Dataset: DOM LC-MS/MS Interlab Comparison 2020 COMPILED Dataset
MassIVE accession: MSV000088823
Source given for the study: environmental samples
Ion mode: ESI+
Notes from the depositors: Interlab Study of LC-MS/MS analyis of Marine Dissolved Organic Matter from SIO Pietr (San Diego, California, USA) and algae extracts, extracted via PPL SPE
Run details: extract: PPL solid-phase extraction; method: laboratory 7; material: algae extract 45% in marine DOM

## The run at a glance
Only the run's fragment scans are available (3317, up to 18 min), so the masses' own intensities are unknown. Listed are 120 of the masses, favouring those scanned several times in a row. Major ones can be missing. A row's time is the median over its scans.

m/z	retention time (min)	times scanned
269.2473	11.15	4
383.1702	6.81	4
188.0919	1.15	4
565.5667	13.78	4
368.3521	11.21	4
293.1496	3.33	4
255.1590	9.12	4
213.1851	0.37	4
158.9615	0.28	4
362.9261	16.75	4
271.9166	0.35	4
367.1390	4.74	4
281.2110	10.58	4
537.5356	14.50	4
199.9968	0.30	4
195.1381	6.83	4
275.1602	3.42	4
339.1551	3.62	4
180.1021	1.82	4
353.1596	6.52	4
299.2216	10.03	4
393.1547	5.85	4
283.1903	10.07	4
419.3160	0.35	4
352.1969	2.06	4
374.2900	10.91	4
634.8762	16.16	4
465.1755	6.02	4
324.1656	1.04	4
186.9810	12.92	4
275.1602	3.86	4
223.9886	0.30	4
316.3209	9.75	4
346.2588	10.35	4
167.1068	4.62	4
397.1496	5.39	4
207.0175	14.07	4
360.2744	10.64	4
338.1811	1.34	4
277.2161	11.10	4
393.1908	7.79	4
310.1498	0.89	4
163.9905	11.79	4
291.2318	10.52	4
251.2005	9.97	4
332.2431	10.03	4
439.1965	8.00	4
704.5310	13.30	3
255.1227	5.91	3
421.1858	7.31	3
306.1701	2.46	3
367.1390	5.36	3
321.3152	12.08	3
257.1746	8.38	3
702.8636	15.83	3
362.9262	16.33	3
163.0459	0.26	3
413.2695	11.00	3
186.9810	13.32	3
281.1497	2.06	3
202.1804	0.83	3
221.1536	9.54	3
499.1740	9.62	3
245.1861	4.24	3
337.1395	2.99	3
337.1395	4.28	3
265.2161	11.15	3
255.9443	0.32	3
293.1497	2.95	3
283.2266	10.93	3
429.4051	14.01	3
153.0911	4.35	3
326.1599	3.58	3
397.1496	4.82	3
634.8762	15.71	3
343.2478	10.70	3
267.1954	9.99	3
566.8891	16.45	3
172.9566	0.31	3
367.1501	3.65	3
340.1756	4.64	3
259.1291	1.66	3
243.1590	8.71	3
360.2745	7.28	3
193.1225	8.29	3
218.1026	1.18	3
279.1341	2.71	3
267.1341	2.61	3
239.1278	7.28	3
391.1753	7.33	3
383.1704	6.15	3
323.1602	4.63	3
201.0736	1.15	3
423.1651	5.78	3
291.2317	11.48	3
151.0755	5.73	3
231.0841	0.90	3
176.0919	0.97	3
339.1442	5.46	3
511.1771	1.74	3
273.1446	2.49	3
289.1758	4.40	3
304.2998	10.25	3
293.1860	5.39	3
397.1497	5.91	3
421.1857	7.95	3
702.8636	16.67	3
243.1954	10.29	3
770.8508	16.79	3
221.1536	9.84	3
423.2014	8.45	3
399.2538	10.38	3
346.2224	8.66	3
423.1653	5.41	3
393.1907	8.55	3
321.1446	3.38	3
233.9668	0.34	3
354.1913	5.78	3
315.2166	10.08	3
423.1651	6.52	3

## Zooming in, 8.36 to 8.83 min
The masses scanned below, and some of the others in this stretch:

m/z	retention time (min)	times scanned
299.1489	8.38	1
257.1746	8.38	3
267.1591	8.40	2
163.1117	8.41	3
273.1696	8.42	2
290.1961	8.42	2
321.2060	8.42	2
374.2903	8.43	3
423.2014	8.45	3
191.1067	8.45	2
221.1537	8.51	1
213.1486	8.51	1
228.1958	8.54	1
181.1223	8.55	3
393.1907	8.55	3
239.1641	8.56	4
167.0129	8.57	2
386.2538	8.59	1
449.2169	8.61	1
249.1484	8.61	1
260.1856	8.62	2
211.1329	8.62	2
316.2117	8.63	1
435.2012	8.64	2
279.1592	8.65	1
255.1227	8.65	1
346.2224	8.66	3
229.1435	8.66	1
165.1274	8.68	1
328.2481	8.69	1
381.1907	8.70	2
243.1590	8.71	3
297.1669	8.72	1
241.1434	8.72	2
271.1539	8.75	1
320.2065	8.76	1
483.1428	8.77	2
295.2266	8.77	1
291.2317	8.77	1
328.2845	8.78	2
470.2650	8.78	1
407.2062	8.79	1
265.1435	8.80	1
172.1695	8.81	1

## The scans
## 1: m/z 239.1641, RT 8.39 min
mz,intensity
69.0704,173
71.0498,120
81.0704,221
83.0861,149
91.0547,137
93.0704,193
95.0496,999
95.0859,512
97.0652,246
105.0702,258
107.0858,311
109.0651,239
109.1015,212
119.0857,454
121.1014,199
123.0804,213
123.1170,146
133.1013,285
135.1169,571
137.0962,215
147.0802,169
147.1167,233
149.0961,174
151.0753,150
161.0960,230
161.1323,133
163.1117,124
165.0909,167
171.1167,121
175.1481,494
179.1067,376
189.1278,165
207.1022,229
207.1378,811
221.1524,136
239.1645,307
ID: C14H23O3+; most likely C14H22O3 as [M+H]+. No structure assigned.
Fragment ions:
- m/z 69.0704 C5H9+
- m/z 71.0498 C4H7O+
- m/z 81.0704 C6H9+
- m/z 83.0861 C6H11+
- m/z 91.0547 C7H7+
- m/z 93.0704 C7H9+
- m/z 95.0496 C6H7O+
- m/z 95.0859 C7H11+
- m/z 97.0652 C6H9O+
- m/z 105.0702 C8H9+
- m/z 107.0858 C8H11+
- m/z 109.0651 C7H9O+
- m/z 109.1015 C8H13+
- m/z 119.0857 C9H11+
- m/z 121.1014 C9H13+
- m/z 123.0804 C8H11O+
- m/z 123.1170 C9H15+
- m/z 133.1013 C10H13+
- m/z 135.1169 C10H15+
- m/z 137.0962 C9H13O+
- m/z 147.1167 C11H15+
- m/z 149.0961 C10H13O+
- m/z 151.0753 C9H11O2+
- m/z 161.0960 C11H13O+
- m/z 161.1323 C12H17+
- m/z 163.1117 C11H15O+
- m/z 165.0909 C10H13O2+
- m/z 171.1167 C13H15+
- m/z 175.1481 C13H19+
- m/z 179.1067 C11H15O2+
- m/z 189.1278 C13H17O+
- m/z 207.1378 C13H19O2+
- m/z 239.1645 precursor

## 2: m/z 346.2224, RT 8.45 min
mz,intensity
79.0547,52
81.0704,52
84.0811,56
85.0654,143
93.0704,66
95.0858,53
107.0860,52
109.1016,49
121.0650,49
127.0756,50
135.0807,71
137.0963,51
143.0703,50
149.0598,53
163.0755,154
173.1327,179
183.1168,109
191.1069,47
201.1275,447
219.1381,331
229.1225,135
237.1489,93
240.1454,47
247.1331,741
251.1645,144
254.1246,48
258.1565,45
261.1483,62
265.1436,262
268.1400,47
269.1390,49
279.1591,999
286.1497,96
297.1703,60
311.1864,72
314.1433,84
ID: C17H32NO6+; most likely C17H28O6 as [M+NH4]+. No structure assigned.
Fragment ions:
- m/z 79.0547 C6H7+
- m/z 81.0704 C6H9+
- m/z 85.0654 C5H9O+
- m/z 93.0704 C7H9+
- m/z 95.0858 C7H11+
- m/z 107.0860 C8H11+
- m/z 109.1016 C8H13+
- m/z 121.0650 C8H9O+
- m/z 127.0756 C7H11O2+
- m/z 135.0807 C9H11O+
- m/z 137.0963 C9H13O+
- m/z 143.0703 C7H11O3+
- m/z 149.0598 C9H9O2+
- m/z 163.0755 C10H11O2+
- m/z 173.1327 C13H17+
- m/z 183.1168 C14H15+
- m/z 201.1275 C14H17O+
- m/z 219.1381 C14H19O2+
- m/z 229.1225 C15H17O2+
- m/z 237.1489 C14H21O3+
- m/z 240.1454 C9H22NO6+
- m/z 247.1331 C15H19O3+
- m/z 251.1645 C15H23O3+
- m/z 261.1483 C16H21O3+
- m/z 265.1436 C15H21O4+
- m/z 269.1390 C14H21O5+
- m/z 279.1591 C16H23O4+
- m/z 297.1703 C16H25O5+
- m/z 311.1864 C17H27O5+

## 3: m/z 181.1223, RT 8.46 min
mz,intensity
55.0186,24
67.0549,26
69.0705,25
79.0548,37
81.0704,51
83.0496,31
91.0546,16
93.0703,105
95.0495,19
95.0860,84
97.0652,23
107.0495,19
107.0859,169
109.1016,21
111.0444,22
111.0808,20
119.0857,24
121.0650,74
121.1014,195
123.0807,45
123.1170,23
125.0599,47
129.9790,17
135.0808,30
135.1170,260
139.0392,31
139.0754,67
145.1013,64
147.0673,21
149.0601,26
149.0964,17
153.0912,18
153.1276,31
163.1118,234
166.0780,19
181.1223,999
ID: Dihydroactinidiolide, C11H16O2, [M+H]+, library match (level 2). SMILES CC1(C)CCCC2(C)OC(=O)C=C12.
Fragment ions:
- m/z 67.0549 C5H7+
- m/z 69.0705 C5H9+
- m/z 79.0548 C6H7+
- m/z 81.0704 C6H9+
- m/z 91.0546 C7H7+
- m/z 93.0703 C7H9+
- m/z 95.0860 C7H11+
- m/z 97.0652 C6H9O+
- m/z 107.0495 C7H7O+
- m/z 107.0859 C8H11+
- m/z 109.1016 C8H13+
- m/z 111.0444 C6H7O2+
- m/z 119.0857 C9H11+
- m/z 121.0650 C8H9O+
- m/z 121.1014 C9H13+
- m/z 123.0807 C8H11O+
- m/z 125.0599 C7H9O2+
- m/z 135.1170 C10H15+
- m/z 139.0754 C8H11O2+
- m/z 145.1013 C11H13+
- m/z 153.1276 C10H17O+
- m/z 163.1118 C11H15O+
- m/z 181.1223 precursor

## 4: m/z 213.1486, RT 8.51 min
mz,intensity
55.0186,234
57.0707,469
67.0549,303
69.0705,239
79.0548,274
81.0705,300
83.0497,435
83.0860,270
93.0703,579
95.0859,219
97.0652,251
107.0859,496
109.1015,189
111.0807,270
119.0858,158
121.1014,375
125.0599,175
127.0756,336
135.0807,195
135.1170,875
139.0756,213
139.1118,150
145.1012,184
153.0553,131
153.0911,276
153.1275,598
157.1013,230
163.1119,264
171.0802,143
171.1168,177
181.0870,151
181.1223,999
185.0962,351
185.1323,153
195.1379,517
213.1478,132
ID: Composition C12H21O3+; not identified further.
Fragment ions:
- m/z 55.0186 C3H3O+
- m/z 57.0707 C4H9+
- m/z 67.0549 C5H7+
- m/z 69.0705 C5H9+
- m/z 79.0548 C6H7+
- m/z 81.0705 C6H9+
- m/z 83.0497 C5H7O+
- m/z 83.0860 C6H11+
- m/z 93.0703 C7H9+
- m/z 95.0859 C7H11+
- m/z 97.0652 C6H9O+
- m/z 107.0859 C8H11+
- m/z 109.1015 C8H13+
- m/z 111.0807 C7H11O+
- m/z 119.0858 C9H11+
- m/z 121.1014 C9H13+
- m/z 125.0599 C7H9O2+
- m/z 127.0756 C7H11O2+
- m/z 135.0807 C9H11O+
- m/z 135.1170 C10H15+
- m/z 139.0756 C8H11O2+
- m/z 139.1118 C9H15O+
- m/z 145.1012 C11H13+
- m/z 153.0911 C9H13O2+
- m/z 153.1275 C10H17O+
- m/z 163.1119 C11H15O+
- m/z 181.1223 C11H17O2+
- m/z 195.1379 C12H19O2+
- m/z 213.1478 precursor

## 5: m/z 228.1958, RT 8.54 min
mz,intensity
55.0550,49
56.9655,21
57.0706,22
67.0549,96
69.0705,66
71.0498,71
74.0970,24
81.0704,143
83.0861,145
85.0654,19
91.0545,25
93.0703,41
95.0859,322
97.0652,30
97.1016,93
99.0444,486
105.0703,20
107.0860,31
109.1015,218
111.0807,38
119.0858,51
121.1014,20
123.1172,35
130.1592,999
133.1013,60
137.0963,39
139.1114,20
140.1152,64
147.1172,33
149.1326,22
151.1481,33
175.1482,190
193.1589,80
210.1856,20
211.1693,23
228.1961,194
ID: C13H26NO2+; most likely C13H25NO2 as [M+H]+. No structure assigned. A better scan would help confirm this.
Fragment ions:
- m/z 55.0550 C4H7+
- m/z 67.0549 C5H7+
- m/z 69.0705 C5H9+
- m/z 71.0498 C4H7O+
- m/z 81.0704 C6H9+
- m/z 83.0861 C6H11+
- m/z 93.0703 C7H9+
- m/z 95.0859 C7H11+
- m/z 97.1016 C7H13+
- m/z 99.0444 C5H7O2+
- m/z 109.1015 C8H13+
- m/z 119.0858 C9H11+
- m/z 130.1592 C8H20N+
- m/z 133.1013 C10H13+
- m/z 175.1482 C13H19+
- m/z 193.1589 C13H21O+
- m/z 228.1961 precursor

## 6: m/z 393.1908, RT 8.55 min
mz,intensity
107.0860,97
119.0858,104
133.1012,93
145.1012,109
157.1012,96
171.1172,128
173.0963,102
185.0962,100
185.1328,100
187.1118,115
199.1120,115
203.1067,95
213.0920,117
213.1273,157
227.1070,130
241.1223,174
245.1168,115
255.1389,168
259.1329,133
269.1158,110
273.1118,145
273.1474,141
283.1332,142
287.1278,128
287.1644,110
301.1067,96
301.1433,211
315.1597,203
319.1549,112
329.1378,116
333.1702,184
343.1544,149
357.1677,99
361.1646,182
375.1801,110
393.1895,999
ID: C21H29O7+; most likely C21H28O7 as [M+H]+. No structure assigned.
Fragment ions:
- m/z 107.0860 C8H11+
- m/z 119.0858 C9H11+
- m/z 133.1012 C10H13+
- m/z 145.1012 C11H13+
- m/z 157.1012 C12H13+
- m/z 171.1172 C13H15+
- m/z 173.0963 C12H13O+
- m/z 185.0962 C13H13O+
- m/z 185.1328 C14H17+
- m/z 187.1118 C13H15O+
- m/z 199.1120 C14H15O+
- m/z 203.1067 C13H15O2+
- m/z 213.0920 C14H13O2+
- m/z 213.1273 C15H17O+
- m/z 227.1070 C15H15O2+
- m/z 241.1223 C16H17O2+
- m/z 255.1389 C17H19O2+
- m/z 259.1329 C16H19O3+
- m/z 283.1332 C18H19O3+
- m/z 287.1278 C17H19O4+
- m/z 287.1644 C18H23O3+
- m/z 301.1433 C18H21O4+
- m/z 315.1597 C19H23O4+
- m/z 319.1549 C18H23O5+
- m/z 333.1702 C19H25O5+
- m/z 343.1544 C20H23O5+
- m/z 361.1646 C20H25O6+
- m/z 375.1801 C21H27O6+
- m/z 393.1895 precursor

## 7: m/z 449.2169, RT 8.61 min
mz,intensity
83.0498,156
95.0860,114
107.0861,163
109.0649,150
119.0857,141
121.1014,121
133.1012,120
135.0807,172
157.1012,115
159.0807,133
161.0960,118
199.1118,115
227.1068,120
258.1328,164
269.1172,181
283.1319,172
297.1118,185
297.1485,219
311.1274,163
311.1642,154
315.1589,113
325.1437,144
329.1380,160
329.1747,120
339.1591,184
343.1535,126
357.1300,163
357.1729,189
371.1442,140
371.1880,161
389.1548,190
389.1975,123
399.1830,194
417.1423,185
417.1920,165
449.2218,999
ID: Composition C24H33O8+; not identified further.
Fragment ions:
- m/z 83.0498 C5H7O+
- m/z 95.0860 C7H11+
- m/z 107.0861 C8H11+
- m/z 109.0649 C7H9O+
- m/z 119.0857 C9H11+
- m/z 121.1014 C9H13+
- m/z 133.1012 C10H13+
- m/z 135.0807 C9H11O+
- m/z 157.1012 C12H13+
- m/z 159.0807 C11H11O+
- m/z 161.0960 C11H13O+
- m/z 199.1118 C14H15O+
- m/z 227.1068 C15H15O2+
- m/z 269.1172 C17H17O3+
- m/z 297.1485 C19H21O3+
- m/z 311.1642 C20H23O3+
- m/z 329.1747 C20H25O4+
- m/z 339.1591 C21H23O4+
- m/z 389.1975 C22H29O6+
- m/z 417.1920 C23H29O7+
- m/z 449.2218 precursor

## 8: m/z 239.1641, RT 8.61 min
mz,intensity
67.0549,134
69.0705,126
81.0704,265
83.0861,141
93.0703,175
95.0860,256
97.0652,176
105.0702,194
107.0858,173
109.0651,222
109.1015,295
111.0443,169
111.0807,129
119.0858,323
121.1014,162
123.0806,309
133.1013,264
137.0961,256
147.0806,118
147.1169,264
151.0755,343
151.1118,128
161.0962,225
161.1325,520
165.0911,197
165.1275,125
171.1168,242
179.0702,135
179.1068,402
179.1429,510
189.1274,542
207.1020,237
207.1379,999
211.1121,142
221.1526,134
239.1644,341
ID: Composition C14H23O3+; not identified further.
Fragment ions:
- m/z 67.0549 C5H7+
- m/z 69.0705 C5H9+
- m/z 81.0704 C6H9+
- m/z 83.0861 C6H11+
- m/z 93.0703 C7H9+
- m/z 95.0860 C7H11+
- m/z 97.0652 C6H9O+
- m/z 105.0702 C8H9+
- m/z 107.0858 C8H11+
- m/z 109.0651 C7H9O+
- m/z 109.1015 C8H13+
- m/z 111.0443 C6H7O2+
- m/z 111.0807 C7H11O+
- m/z 119.0858 C9H11+
- m/z 121.1014 C9H13+
- m/z 123.0806 C8H11O+
- m/z 133.1013 C10H13+
- m/z 137.0961 C9H13O+
- m/z 147.1169 C11H15+
- m/z 151.0755 C9H11O2+
- m/z 151.1118 C10H15O+
- m/z 161.0962 C11H13O+
- m/z 161.1325 C12H17+
- m/z 165.0911 C10H13O2+
- m/z 165.1275 C11H17O+
- m/z 171.1168 C13H15+
- m/z 179.1068 C11H15O2+
- m/z 179.1429 C12H19O+
- m/z 189.1274 C13H17O+
- m/z 207.1379 C13H19O2+
- m/z 239.1644 precursor

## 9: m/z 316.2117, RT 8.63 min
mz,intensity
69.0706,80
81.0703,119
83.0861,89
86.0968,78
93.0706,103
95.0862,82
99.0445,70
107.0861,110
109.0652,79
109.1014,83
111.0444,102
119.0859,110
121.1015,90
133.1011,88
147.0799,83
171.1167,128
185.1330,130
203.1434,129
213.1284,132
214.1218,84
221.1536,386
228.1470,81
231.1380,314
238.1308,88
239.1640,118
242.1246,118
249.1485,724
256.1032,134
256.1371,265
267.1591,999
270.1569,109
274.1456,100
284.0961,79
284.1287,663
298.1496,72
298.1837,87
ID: C16H30NO5+; most likely C16H26O5 as [M+NH4]+. No structure assigned.
Fragment ions:
- m/z 69.0706 C5H9+
- m/z 81.0703 C6H9+
- m/z 83.0861 C6H11+
- m/z 93.0706 C7H9+
- m/z 95.0862 C7H11+
- m/z 99.0445 C5H7O2+
- m/z 107.0861 C8H11+
- m/z 109.0652 C7H9O+
- m/z 109.1014 C8H13+
- m/z 111.0444 C6H7O2+
- m/z 119.0859 C9H11+
- m/z 121.1015 C9H13+
- m/z 133.1011 C10H13+
- m/z 147.0799 C10H11O+
- m/z 171.1167 C13H15+
- m/z 185.1330 C14H17+
- m/z 203.1434 C14H19O+
- m/z 213.1284 C15H17O+
- m/z 221.1536 C14H21O2+
- m/z 231.1380 C15H19O2+
- m/z 239.1640 C14H23O3+
- m/z 249.1485 C15H21O3+
- m/z 267.1591 C15H23O4+

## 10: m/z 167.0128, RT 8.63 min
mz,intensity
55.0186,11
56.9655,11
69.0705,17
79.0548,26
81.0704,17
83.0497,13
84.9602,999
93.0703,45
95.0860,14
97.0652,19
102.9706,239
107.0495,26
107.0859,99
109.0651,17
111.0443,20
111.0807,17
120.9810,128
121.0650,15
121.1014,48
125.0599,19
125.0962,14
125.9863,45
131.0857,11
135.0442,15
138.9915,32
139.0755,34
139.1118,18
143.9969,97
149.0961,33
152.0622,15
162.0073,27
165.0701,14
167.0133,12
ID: Reads as inorganic or metal-containing ion.

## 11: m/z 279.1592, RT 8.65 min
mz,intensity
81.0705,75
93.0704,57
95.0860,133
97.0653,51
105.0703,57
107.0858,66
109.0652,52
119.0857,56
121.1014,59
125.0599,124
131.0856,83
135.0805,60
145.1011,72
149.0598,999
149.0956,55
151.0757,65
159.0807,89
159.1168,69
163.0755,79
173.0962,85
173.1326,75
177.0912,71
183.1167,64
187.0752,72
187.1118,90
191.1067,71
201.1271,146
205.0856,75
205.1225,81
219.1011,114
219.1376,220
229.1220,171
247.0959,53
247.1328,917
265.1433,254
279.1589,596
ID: Composition C16H23O4+; not identified further.
Fragment ions:
- m/z 81.0705 C6H9+
- m/z 93.0704 C7H9+
- m/z 95.0860 C7H11+
- m/z 97.0653 C6H9O+
- m/z 105.0703 C8H9+
- m/z 107.0858 C8H11+
- m/z 109.0652 C7H9O+
- m/z 119.0857 C9H11+
- m/z 121.1014 C9H13+
- m/z 125.0599 C7H9O2+
- m/z 131.0856 C10H11+
- m/z 135.0805 C9H11O+
- m/z 145.1011 C11H13+
- m/z 149.0598 C9H9O2+
- m/z 149.0956 C10H13O+
- m/z 151.0757 C9H11O2+
- m/z 159.0807 C11H11O+
- m/z 159.1168 C12H15+
- m/z 163.0755 C10H11O2+
- m/z 173.0962 C12H13O+
- m/z 173.1326 C13H17+
- m/z 177.0912 C11H13O2+
- m/z 183.1167 C14H15+
- m/z 187.1118 C13H15O+
- m/z 191.1067 C12H15O2+
- m/z 201.1271 C14H17O+
- m/z 205.0856 C12H13O3+
- m/z 205.1225 C13H17O2+
- m/z 219.1376 C14H19O2+
- m/z 229.1220 C15H17O2+
- m/z 247.1328 C15H19O3+
- m/z 265.1433 C15H21O4+
- m/z 279.1589 precursor

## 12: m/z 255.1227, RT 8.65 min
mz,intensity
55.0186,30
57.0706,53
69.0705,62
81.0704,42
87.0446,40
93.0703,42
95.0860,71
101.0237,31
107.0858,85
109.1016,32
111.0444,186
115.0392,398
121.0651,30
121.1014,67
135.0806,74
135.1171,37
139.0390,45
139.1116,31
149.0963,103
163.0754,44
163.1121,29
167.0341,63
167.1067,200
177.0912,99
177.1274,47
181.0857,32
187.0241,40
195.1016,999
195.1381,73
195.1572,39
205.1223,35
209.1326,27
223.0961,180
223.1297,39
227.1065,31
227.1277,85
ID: C13H19O5+; most likely C13H18O5 as [M+H]+. No structure assigned.
Fragment ions:
- m/z 57.0706 C4H9+
- m/z 69.0705 C5H9+
- m/z 81.0704 C6H9+
- m/z 87.0446 C4H7O2+
- m/z 93.0703 C7H9+
- m/z 95.0860 C7H11+
- m/z 107.0858 C8H11+
- m/z 111.0444 C6H7O2+
- m/z 115.0392 C5H7O3+
- m/z 121.1014 C9H13+
- m/z 135.0806 C9H11O+
- m/z 139.0390 C7H7O3+
- m/z 149.0963 C10H13O+
- m/z 163.0754 C10H11O2+
- m/z 167.0341 C8H7O4+
- m/z 167.1067 C10H15O2+
- m/z 177.0912 C11H13O2+
- m/z 177.1274 C12H17O+
- m/z 195.1016 C11H15O3+
- m/z 227.1277 C12H19O4+

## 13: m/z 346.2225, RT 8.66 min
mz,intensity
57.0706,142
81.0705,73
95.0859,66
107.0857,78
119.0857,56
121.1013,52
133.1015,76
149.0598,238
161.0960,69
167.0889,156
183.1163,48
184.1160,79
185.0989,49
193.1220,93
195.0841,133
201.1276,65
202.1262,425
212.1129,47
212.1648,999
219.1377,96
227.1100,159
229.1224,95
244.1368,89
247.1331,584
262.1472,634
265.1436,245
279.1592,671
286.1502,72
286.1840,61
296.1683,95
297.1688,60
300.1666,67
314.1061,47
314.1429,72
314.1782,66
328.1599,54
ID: Composition C17H32NO6+; not identified further. A better scan would help confirm this.
Fragment ions:
- m/z 57.0706 C4H9+
- m/z 81.0705 C6H9+
- m/z 95.0859 C7H11+
- m/z 107.0857 C8H11+
- m/z 119.0857 C9H11+
- m/z 121.1013 C9H13+
- m/z 133.1015 C10H13+
- m/z 149.0598 C9H9O2+
- m/z 161.0960 C11H13O+
- m/z 201.1276 C14H17O+
- m/z 212.1129 C7H18NO6+
- m/z 212.1648 C12H22NO2+
- m/z 219.1377 C14H19O2+
- m/z 229.1224 C15H17O2+
- m/z 247.1331 C15H19O3+
- m/z 265.1436 C15H21O4+
- m/z 279.1592 C16H23O4+

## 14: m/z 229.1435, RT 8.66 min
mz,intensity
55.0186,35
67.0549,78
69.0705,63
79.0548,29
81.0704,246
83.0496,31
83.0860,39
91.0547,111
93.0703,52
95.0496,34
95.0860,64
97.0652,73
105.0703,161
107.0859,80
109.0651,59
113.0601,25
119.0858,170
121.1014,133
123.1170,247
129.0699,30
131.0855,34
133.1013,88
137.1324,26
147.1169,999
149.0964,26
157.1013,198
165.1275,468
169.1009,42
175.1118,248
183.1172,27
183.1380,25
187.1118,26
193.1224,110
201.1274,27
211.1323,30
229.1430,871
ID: C12H20O4, seen as [M+H]+: FA 12:2;O2.
Fragment ions:
- m/z 55.0186 C3H3O+
- m/z 67.0549 C5H7+
- m/z 69.0705 C5H9+
- m/z 79.0548 C6H7+
- m/z 81.0704 C6H9+
- m/z 83.0496 C5H7O+
- m/z 83.0860 C6H11+
- m/z 91.0547 C7H7+
- m/z 93.0703 C7H9+
- m/z 95.0496 C6H7O+
- m/z 95.0860 C7H11+
- m/z 97.0652 C6H9O+
- m/z 105.0703 C8H9+
- m/z 107.0859 C8H11+
- m/z 109.0651 C7H9O+
- m/z 113.0601 C6H9O2+
- m/z 119.0858 C9H11+
- m/z 121.1014 C9H13+
- m/z 123.1170 C9H15+
- m/z 129.0699 C10H9+
- m/z 133.1013 C10H13+
- m/z 137.1324 C10H17+
- m/z 147.1169 C11H15+
- m/z 157.1013 C12H13+
- m/z 165.1275 C11H17O+
- m/z 175.1118 C12H15O+
- m/z 183.1380 C11H19O2+
- m/z 193.1224 C12H17O2+
- m/z 229.1430 precursor

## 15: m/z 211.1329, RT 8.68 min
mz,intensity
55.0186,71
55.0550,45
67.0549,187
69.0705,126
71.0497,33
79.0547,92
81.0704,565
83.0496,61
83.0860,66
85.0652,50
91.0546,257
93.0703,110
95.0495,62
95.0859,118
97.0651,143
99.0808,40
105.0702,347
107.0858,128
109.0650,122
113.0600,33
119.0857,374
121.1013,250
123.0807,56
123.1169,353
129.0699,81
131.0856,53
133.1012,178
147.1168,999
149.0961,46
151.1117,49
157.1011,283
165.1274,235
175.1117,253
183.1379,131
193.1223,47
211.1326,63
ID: Tentatively the lipid FA 12:2;O2 (C12H20O4, [M+H-H2O]+).
Fragment ions:
- m/z 55.0186 C3H3O+
- m/z 55.0550 C4H7+
- m/z 67.0549 C5H7+
- m/z 69.0705 C5H9+
- m/z 79.0547 C6H7+
- m/z 81.0704 C6H9+
- m/z 83.0496 C5H7O+
- m/z 83.0860 C6H11+
- m/z 85.0652 C5H9O+
- m/z 91.0546 C7H7+
- m/z 93.0703 C7H9+
- m/z 95.0495 C6H7O+
- m/z 95.0859 C7H11+
- m/z 97.0651 C6H9O+
- m/z 105.0702 C8H9+
- m/z 107.0858 C8H11+
- m/z 109.0650 C7H9O+
- m/z 119.0857 C9H11+
- m/z 121.1013 C9H13+
- m/z 123.0807 C8H11O+
- m/z 123.1169 C9H15+
- m/z 129.0699 C10H9+
- m/z 131.0856 C10H11+
- m/z 133.1012 C10H13+
- m/z 147.1168 C11H15+
- m/z 149.0961 C10H13O+
- m/z 151.1117 C10H15O+
- m/z 157.1011 C12H13+
- m/z 165.1274 C11H17O+
- m/z 175.1117 C12H15O+
- m/z 183.1379 C11H19O2+
- m/z 193.1223 C12H17O2+
- m/z 211.1326 precursor

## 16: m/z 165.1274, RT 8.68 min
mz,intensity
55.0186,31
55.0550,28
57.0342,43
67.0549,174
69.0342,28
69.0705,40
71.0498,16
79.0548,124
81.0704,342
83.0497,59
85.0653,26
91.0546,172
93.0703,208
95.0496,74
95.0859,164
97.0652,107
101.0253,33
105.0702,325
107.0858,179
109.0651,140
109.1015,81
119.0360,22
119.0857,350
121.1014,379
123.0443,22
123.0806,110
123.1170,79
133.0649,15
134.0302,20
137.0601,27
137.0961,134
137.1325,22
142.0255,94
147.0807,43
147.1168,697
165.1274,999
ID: Composition C11H17O+; not identified further. Possibly formed in the source.
Fragment ions:
- m/z 55.0186 C3H3O+
- m/z 57.0342 C3H5O+
- m/z 67.0549 C5H7+
- m/z 69.0342 C4H5O+
- m/z 69.0705 C5H9+
- m/z 79.0548 C6H7+
- m/z 81.0704 C6H9+
- m/z 83.0497 C5H7O+
- m/z 91.0546 C7H7+
- m/z 93.0703 C7H9+
- m/z 95.0496 C6H7O+
- m/z 95.0859 C7H11+
- m/z 97.0652 C6H9O+
- m/z 105.0702 C8H9+
- m/z 107.0858 C8H11+
- m/z 109.0651 C7H9O+
- m/z 109.1015 C8H13+
- m/z 119.0857 C9H11+
- m/z 121.1014 C9H13+
- m/z 123.0806 C8H11O+
- m/z 123.1170 C9H15+
- m/z 137.0961 C9H13O+
- m/z 147.1168 C11H15+
- m/z 165.1274 precursor

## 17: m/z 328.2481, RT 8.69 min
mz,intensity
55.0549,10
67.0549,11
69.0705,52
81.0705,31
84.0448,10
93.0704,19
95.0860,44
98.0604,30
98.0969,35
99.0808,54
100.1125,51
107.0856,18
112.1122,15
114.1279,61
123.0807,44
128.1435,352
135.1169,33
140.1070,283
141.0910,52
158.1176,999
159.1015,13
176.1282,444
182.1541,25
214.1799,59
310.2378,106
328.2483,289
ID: [M+H]+ of C18H33NO4; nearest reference CC(C)CC1NC(=O)CCCCCCCC(C)OC(=O)CC1O, or a close isomer.
Fragment ions:
- m/z 107.0856 C8H11+
- m/z 112.1122 C7H14N+
- m/z 123.0807 C8H11O+
- m/z 135.1169 C10H15+
- m/z 140.1070 C8H14NO+
- m/z 158.1176 C8H16NO2+
- m/z 176.1282 C8H18NO3+
- m/z 310.2378 C18H32NO3+
- m/z 328.2483 precursor

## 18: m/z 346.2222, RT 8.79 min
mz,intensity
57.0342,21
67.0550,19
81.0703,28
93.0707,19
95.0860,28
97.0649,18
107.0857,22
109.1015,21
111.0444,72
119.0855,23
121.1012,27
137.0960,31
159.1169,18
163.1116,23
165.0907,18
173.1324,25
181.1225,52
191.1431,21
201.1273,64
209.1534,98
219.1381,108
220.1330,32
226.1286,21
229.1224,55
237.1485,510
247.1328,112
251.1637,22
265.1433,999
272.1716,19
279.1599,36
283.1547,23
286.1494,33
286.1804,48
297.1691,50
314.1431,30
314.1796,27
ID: C17H32NO6+; most likely C17H28O6 as [M+NH4]+. No structure assigned.
Fragment ions:
- m/z 111.0444 C6H7O2+
- m/z 181.1225 C11H17O2+
- m/z 201.1273 C14H17O+
- m/z 209.1534 C13H21O2+
- m/z 219.1381 C14H19O2+
- m/z 229.1224 C15H17O2+
- m/z 237.1485 C14H21O3+
- m/z 247.1328 C15H19O3+
- m/z 265.1433 C15H21O4+

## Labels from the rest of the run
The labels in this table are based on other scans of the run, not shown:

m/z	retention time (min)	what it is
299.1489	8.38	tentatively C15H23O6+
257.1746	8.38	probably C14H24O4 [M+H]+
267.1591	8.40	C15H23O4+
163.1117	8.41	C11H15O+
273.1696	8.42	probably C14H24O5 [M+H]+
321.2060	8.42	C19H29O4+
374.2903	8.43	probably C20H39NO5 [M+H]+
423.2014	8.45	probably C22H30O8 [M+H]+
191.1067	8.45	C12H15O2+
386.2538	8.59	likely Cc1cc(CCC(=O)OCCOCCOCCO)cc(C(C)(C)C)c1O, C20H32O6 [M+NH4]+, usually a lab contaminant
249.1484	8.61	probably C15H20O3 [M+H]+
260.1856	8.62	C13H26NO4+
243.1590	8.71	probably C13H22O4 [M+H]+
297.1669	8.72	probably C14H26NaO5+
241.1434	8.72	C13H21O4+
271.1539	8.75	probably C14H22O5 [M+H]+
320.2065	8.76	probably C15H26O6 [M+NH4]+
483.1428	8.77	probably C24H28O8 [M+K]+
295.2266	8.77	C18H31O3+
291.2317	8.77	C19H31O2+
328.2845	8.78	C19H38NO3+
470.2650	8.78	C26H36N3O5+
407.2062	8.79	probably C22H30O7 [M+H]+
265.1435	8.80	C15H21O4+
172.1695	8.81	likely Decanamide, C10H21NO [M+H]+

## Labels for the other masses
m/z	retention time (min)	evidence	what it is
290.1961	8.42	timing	probably [M+NH4]+ of the molecule that gives 273.1696 (C14H24O5)
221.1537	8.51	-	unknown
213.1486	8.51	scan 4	C12H21O3+
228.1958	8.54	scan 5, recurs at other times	probably C13H25NO2 [M+H]+ (perhaps background, or a peak's tail)
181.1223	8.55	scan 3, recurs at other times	putatively Dihydroactinidiolide, C11H16O2 [M+H]+ (perhaps background, or a peak's tail)
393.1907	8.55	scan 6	probably C21H28O7 [M+H]+
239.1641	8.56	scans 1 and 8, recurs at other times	probably C14H22O3 [M+H]+ (perhaps background, or a peak's tail)
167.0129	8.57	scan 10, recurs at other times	probably an inorganic or metal-containing ion (perhaps background, or a peak's tail)
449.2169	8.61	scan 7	C24H33O8+
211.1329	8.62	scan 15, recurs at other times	tentatively FA 12:2;O2, C12H20O4 [M+H-H2O]+ (perhaps background, or a peak's tail)
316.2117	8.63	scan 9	probably C16H26O5 [M+NH4]+
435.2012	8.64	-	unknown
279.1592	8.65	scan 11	C16H23O4+
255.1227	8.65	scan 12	probably C13H18O5 [M+H]+
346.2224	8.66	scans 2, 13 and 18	probably C17H28O6 [M+NH4]+
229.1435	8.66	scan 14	putatively FA 12:2;O2, C12H20O4 [M+H]+
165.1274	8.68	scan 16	C11H17O+
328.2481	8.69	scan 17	tentatively CC(C)CC1NC(=O)CCCCCCCC(C)OC(=O)CC1O or an isomer, C18H33NO4 [M+H]+
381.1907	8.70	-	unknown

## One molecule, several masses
- At 8.42 min, 2 masses probably come from one molecule, C14H24O5: 273.1696 [M+H]+ and 290.1961 [M+NH4]+.